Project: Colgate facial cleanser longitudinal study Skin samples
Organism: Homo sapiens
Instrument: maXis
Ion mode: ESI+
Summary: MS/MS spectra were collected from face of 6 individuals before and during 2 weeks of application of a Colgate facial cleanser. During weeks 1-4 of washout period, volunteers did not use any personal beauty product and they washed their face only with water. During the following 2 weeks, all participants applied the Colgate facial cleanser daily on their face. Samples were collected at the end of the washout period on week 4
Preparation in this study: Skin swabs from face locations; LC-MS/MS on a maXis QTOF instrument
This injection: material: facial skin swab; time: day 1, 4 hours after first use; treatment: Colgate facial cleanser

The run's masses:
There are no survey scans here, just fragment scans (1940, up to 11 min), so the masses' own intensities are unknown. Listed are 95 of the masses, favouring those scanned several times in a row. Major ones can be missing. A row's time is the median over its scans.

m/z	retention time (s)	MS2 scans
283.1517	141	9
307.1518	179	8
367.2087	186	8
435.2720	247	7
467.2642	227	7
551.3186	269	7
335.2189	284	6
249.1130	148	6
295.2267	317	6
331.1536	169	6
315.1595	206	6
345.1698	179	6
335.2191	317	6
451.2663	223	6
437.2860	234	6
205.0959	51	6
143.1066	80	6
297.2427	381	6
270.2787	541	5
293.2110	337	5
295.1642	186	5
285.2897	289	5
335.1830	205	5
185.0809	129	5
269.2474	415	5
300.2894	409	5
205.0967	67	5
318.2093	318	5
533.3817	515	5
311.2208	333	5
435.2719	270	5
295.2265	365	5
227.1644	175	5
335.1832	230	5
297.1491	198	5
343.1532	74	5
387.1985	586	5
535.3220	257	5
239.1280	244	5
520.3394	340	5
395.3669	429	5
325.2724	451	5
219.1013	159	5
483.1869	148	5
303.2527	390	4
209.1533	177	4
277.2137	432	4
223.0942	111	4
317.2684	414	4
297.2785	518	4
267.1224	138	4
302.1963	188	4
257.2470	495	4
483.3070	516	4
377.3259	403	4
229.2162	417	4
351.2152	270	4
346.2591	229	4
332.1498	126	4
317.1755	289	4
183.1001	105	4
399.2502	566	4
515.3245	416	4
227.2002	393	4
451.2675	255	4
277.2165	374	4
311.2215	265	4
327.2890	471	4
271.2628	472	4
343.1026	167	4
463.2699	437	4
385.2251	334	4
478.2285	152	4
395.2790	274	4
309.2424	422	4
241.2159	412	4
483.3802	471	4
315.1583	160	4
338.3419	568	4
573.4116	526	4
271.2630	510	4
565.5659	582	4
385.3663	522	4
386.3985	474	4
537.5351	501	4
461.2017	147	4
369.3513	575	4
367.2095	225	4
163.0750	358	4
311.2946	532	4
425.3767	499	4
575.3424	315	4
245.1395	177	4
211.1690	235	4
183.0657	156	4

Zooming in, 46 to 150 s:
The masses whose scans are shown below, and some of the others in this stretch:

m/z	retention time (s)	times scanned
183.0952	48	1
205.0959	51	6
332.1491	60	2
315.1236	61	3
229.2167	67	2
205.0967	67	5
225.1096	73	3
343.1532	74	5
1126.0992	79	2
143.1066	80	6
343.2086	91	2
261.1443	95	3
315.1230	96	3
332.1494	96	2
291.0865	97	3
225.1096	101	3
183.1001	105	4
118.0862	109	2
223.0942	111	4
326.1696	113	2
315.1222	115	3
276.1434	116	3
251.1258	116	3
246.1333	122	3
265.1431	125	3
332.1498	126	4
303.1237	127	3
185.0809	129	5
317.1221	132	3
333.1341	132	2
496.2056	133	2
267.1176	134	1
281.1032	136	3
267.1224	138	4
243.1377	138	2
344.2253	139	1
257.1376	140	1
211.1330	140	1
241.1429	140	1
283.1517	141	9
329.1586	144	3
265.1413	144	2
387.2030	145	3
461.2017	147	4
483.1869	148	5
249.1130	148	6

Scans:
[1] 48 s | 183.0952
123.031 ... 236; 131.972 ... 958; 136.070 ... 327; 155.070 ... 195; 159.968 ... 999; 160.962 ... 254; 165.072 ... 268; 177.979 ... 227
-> Likely inorganic or metal-containing ion. A better scan would help confirm this.

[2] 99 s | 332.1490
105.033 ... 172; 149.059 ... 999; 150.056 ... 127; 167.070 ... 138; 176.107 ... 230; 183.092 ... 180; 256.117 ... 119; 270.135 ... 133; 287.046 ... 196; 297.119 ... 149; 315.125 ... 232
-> Composition C18H22NO5+; not identified further.
Assigned peaks: 315.125 = C18H19O5+ (loss of NH3); 256.117 = C12H18NO5+ (loss of C6H4); 176.107 = C11H14NO+ (loss of C7H8O4); 167.070 = C9H11O3+ (loss of C9H11NO2); 149.059 = C9H9O2+ (loss of C9H13NO3); 105.033 = C7H5O+

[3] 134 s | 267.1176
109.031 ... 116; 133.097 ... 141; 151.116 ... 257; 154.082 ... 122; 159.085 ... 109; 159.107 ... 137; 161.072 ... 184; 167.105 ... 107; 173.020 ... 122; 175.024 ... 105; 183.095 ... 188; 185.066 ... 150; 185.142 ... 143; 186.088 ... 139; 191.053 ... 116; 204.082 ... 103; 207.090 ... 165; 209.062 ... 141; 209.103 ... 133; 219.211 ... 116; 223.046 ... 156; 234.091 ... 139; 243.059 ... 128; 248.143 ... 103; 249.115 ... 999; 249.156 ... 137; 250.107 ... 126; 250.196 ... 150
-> Ion formula probably C12H20NaO5+. A better scan would help confirm this. Some main peaks are unassigned, so the spectrum may be mixed.

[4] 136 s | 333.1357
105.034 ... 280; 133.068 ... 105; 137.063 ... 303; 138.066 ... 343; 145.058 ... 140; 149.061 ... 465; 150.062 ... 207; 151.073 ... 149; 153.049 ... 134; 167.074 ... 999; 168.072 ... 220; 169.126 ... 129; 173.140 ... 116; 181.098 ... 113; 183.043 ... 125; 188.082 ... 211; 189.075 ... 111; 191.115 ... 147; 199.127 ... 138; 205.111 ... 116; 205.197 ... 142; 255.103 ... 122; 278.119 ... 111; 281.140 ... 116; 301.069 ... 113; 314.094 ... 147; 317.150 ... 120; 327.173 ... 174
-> Ion formula probably C18H21O6+. A better scan would help confirm this. Some main peaks are unassigned, so the spectrum may be mixed.

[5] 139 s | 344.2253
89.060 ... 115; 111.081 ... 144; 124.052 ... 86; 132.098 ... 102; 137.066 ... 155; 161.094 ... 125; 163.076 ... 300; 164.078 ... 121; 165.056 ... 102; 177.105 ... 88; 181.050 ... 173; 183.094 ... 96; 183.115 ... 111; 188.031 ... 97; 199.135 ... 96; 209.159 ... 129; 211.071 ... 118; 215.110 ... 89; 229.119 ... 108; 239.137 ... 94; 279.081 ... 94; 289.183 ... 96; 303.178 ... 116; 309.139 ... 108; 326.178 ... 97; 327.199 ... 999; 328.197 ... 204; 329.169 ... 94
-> Ion formula probably C14H34NO8+. A better scan would help confirm this.
Assigned peaks: 328.197 = C13H30NO8+ (loss of CH4); 327.199 = C14H31O8+ (loss of NH3); 183.115 = C14H15+; 163.076 = C10H11O2+; 111.081 = C7H11O+; 89.060 = C4H9O2+

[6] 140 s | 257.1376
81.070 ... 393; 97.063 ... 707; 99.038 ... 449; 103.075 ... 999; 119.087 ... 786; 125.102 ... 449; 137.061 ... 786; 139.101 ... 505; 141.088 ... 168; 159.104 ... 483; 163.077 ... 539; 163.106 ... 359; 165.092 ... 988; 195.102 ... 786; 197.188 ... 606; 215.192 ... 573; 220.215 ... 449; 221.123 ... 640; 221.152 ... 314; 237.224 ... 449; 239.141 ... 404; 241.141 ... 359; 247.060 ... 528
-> Ion formula probably C13H21O5+.

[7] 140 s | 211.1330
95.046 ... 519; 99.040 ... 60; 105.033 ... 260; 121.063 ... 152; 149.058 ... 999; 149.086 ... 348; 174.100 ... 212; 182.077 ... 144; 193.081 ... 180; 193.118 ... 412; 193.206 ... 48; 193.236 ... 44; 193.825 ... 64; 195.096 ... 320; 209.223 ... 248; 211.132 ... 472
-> Ion formula probably C12H19O3+.

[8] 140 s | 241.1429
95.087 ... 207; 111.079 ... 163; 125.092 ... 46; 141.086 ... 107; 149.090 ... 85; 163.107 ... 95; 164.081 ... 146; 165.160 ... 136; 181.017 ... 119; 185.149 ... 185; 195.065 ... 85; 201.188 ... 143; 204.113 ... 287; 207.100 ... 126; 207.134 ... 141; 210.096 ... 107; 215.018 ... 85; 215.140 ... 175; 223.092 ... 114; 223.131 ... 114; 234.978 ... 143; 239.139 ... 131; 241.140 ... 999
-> Neutral losses: H2O to 223.131.

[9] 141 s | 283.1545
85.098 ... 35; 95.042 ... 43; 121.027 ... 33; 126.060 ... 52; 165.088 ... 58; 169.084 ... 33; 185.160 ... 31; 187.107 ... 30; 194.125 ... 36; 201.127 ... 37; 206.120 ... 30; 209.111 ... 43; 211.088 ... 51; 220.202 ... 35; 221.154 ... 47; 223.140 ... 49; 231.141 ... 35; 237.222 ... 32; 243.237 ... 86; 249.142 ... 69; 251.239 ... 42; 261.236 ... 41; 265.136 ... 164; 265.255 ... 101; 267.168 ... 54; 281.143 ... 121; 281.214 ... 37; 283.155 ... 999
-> Ion formula probably C15H23O5+. A better scan would help confirm this.

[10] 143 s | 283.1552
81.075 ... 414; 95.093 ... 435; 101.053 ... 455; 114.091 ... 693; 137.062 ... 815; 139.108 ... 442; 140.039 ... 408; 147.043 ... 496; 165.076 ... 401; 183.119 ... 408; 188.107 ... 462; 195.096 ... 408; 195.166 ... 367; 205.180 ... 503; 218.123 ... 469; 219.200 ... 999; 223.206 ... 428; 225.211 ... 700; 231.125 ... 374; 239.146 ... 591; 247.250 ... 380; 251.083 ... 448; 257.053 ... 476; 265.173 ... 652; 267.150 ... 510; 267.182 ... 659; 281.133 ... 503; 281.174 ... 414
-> Ion formula probably C15H23O5+. A better scan would help confirm this.

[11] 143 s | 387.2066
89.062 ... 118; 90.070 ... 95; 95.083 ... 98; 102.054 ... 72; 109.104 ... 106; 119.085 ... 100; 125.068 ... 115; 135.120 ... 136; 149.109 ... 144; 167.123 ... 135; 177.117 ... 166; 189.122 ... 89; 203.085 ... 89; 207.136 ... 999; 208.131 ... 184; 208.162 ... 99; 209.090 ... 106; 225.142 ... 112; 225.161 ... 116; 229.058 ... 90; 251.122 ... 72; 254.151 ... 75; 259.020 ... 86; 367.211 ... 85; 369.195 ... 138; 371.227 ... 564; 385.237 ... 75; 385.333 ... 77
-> Neutral losses: H2O to 369.195. Fragments with one fitting formula: 102.054 C4H8NO2+.

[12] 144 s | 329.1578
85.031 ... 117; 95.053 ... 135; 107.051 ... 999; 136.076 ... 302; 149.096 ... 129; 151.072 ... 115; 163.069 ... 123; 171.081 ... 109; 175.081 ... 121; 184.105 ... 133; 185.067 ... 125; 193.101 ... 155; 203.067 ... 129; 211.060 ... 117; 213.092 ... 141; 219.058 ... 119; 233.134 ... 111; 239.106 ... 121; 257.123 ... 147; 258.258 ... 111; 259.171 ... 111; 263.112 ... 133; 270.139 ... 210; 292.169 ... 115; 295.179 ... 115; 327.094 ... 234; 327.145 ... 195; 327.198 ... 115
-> Composition C16H25O7+; not identified further. A better scan would help confirm this.

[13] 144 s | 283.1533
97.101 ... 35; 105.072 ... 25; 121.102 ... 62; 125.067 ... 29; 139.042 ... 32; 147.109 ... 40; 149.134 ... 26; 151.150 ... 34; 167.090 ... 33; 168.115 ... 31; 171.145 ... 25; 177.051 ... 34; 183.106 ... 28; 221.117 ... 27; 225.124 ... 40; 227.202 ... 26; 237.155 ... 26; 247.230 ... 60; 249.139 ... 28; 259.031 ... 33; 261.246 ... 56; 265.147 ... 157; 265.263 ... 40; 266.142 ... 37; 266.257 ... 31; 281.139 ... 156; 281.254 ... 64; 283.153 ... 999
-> Ion formula probably C15H23O5+. A better scan would help confirm this.

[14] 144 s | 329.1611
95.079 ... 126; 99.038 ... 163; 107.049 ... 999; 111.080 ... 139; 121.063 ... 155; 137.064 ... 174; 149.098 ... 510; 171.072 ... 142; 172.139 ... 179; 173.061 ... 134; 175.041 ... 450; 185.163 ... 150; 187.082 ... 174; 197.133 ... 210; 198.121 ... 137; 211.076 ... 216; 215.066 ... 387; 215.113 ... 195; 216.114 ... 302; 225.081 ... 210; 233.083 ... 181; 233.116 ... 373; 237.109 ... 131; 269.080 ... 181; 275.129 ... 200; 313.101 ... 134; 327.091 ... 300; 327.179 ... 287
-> Ion formula probably C16H25O7+. A better scan would help confirm this. Some main peaks are unassigned, so the spectrum may be mixed.

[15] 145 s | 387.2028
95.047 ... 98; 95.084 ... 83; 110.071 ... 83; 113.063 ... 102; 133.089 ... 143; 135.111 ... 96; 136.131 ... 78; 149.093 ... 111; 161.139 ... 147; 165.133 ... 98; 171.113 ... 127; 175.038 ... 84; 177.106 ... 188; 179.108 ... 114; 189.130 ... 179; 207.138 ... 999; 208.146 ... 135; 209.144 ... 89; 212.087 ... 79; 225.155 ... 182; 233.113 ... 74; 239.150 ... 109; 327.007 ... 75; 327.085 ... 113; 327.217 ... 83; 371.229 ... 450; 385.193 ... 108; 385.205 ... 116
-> Composition C19H31O8+; not identified further. A better scan would help confirm this. Some main peaks are unassigned, so the spectrum may be mixed.

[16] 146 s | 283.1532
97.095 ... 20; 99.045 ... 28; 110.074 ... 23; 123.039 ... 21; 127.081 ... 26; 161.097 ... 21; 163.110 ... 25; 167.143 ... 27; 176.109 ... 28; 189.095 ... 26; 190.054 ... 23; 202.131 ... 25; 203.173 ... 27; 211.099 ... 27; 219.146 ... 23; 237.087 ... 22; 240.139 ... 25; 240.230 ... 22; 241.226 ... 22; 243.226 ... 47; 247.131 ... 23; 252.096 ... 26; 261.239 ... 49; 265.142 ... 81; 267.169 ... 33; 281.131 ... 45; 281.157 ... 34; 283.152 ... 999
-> Ion C15H23O5+, likely [M+H]+ of C15H22O5; structure open.

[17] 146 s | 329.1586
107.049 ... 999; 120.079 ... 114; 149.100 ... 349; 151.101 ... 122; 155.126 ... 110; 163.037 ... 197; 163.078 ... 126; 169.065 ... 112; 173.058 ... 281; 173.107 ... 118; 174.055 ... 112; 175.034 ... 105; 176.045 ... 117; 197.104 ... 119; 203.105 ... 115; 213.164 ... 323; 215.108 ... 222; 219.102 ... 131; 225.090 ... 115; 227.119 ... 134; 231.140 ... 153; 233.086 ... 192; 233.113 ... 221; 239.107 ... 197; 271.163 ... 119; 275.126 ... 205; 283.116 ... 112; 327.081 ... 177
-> Neutral losses: C2H6O to 283.116, 3 H2O to 275.126.

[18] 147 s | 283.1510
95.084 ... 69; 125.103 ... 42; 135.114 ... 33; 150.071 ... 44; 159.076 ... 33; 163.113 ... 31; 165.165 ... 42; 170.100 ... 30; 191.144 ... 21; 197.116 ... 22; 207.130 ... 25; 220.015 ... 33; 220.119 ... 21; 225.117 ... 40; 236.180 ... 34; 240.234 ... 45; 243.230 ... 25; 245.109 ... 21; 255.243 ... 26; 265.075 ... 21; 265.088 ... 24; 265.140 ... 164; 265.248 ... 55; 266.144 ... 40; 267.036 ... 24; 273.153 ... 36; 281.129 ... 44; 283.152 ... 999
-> Ion formula probably C13H24NaO5+.

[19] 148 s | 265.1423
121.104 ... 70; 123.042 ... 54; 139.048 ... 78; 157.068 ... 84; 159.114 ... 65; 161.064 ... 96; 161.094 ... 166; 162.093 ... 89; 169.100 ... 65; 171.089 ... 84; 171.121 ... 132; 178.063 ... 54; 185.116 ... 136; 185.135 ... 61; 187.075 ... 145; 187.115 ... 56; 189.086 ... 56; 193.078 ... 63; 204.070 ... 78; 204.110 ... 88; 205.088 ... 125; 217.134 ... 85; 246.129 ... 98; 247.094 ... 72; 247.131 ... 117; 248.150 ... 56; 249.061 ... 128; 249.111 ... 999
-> Candidate ion formulas, none certain: C15H21O4+ 0.73. Assuming C15H21O4+: fragments: 249.111 C14H17O4+, 247.131 C15H19O3+, 187.075 C12H11O2+, 185.116 C10H17O3+, 169.100 C13H13+. Neutral losses: H2O to 247.131.

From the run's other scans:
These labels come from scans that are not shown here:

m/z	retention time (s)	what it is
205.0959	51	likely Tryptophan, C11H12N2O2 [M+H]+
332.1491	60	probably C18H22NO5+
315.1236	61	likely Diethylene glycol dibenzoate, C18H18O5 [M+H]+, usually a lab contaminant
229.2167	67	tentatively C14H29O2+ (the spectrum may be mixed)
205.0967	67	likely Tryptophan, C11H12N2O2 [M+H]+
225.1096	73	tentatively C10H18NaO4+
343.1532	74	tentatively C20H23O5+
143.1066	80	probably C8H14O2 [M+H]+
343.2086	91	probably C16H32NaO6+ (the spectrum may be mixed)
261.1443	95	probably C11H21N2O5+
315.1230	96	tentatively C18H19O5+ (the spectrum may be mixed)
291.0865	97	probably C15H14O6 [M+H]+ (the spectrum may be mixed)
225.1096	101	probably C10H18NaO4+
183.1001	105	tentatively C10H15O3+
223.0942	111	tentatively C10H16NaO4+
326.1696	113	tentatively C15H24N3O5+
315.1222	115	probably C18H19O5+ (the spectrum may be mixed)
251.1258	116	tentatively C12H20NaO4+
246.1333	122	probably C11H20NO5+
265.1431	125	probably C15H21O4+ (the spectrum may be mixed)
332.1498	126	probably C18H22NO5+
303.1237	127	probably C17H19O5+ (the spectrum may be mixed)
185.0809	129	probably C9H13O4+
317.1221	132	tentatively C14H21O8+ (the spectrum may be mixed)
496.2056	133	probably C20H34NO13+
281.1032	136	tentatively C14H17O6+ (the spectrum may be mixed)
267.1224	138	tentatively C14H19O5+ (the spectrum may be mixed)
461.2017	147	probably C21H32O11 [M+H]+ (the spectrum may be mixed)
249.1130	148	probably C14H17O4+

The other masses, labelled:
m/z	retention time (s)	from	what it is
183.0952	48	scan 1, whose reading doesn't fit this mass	unknown
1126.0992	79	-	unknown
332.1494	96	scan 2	C18H22NO5+
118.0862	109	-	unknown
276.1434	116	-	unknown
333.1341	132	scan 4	tentatively C18H21O6+ (the spectrum may be mixed)
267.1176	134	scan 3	tentatively C12H20NaO5+ (the spectrum may be mixed)
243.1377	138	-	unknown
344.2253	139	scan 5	tentatively C14H34NO8+
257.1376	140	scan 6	tentatively C13H21O5+
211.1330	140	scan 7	tentatively C12H19O3+
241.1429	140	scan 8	unknown
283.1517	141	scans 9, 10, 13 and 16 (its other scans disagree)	probably C15H22O5 [M+H]+
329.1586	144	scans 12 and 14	probably C16H25O7+
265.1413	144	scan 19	unknown
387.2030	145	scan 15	probably C19H31O8+ (the spectrum may be mixed)
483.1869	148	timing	probably [M+Na]+ of the molecule that gives 461.2017 (C21H32O11)

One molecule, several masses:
- At 147 s, 2 masses probably come from one molecule, C21H32O11: 461.2017 [M+H]+ and 483.1869 [M+Na]+.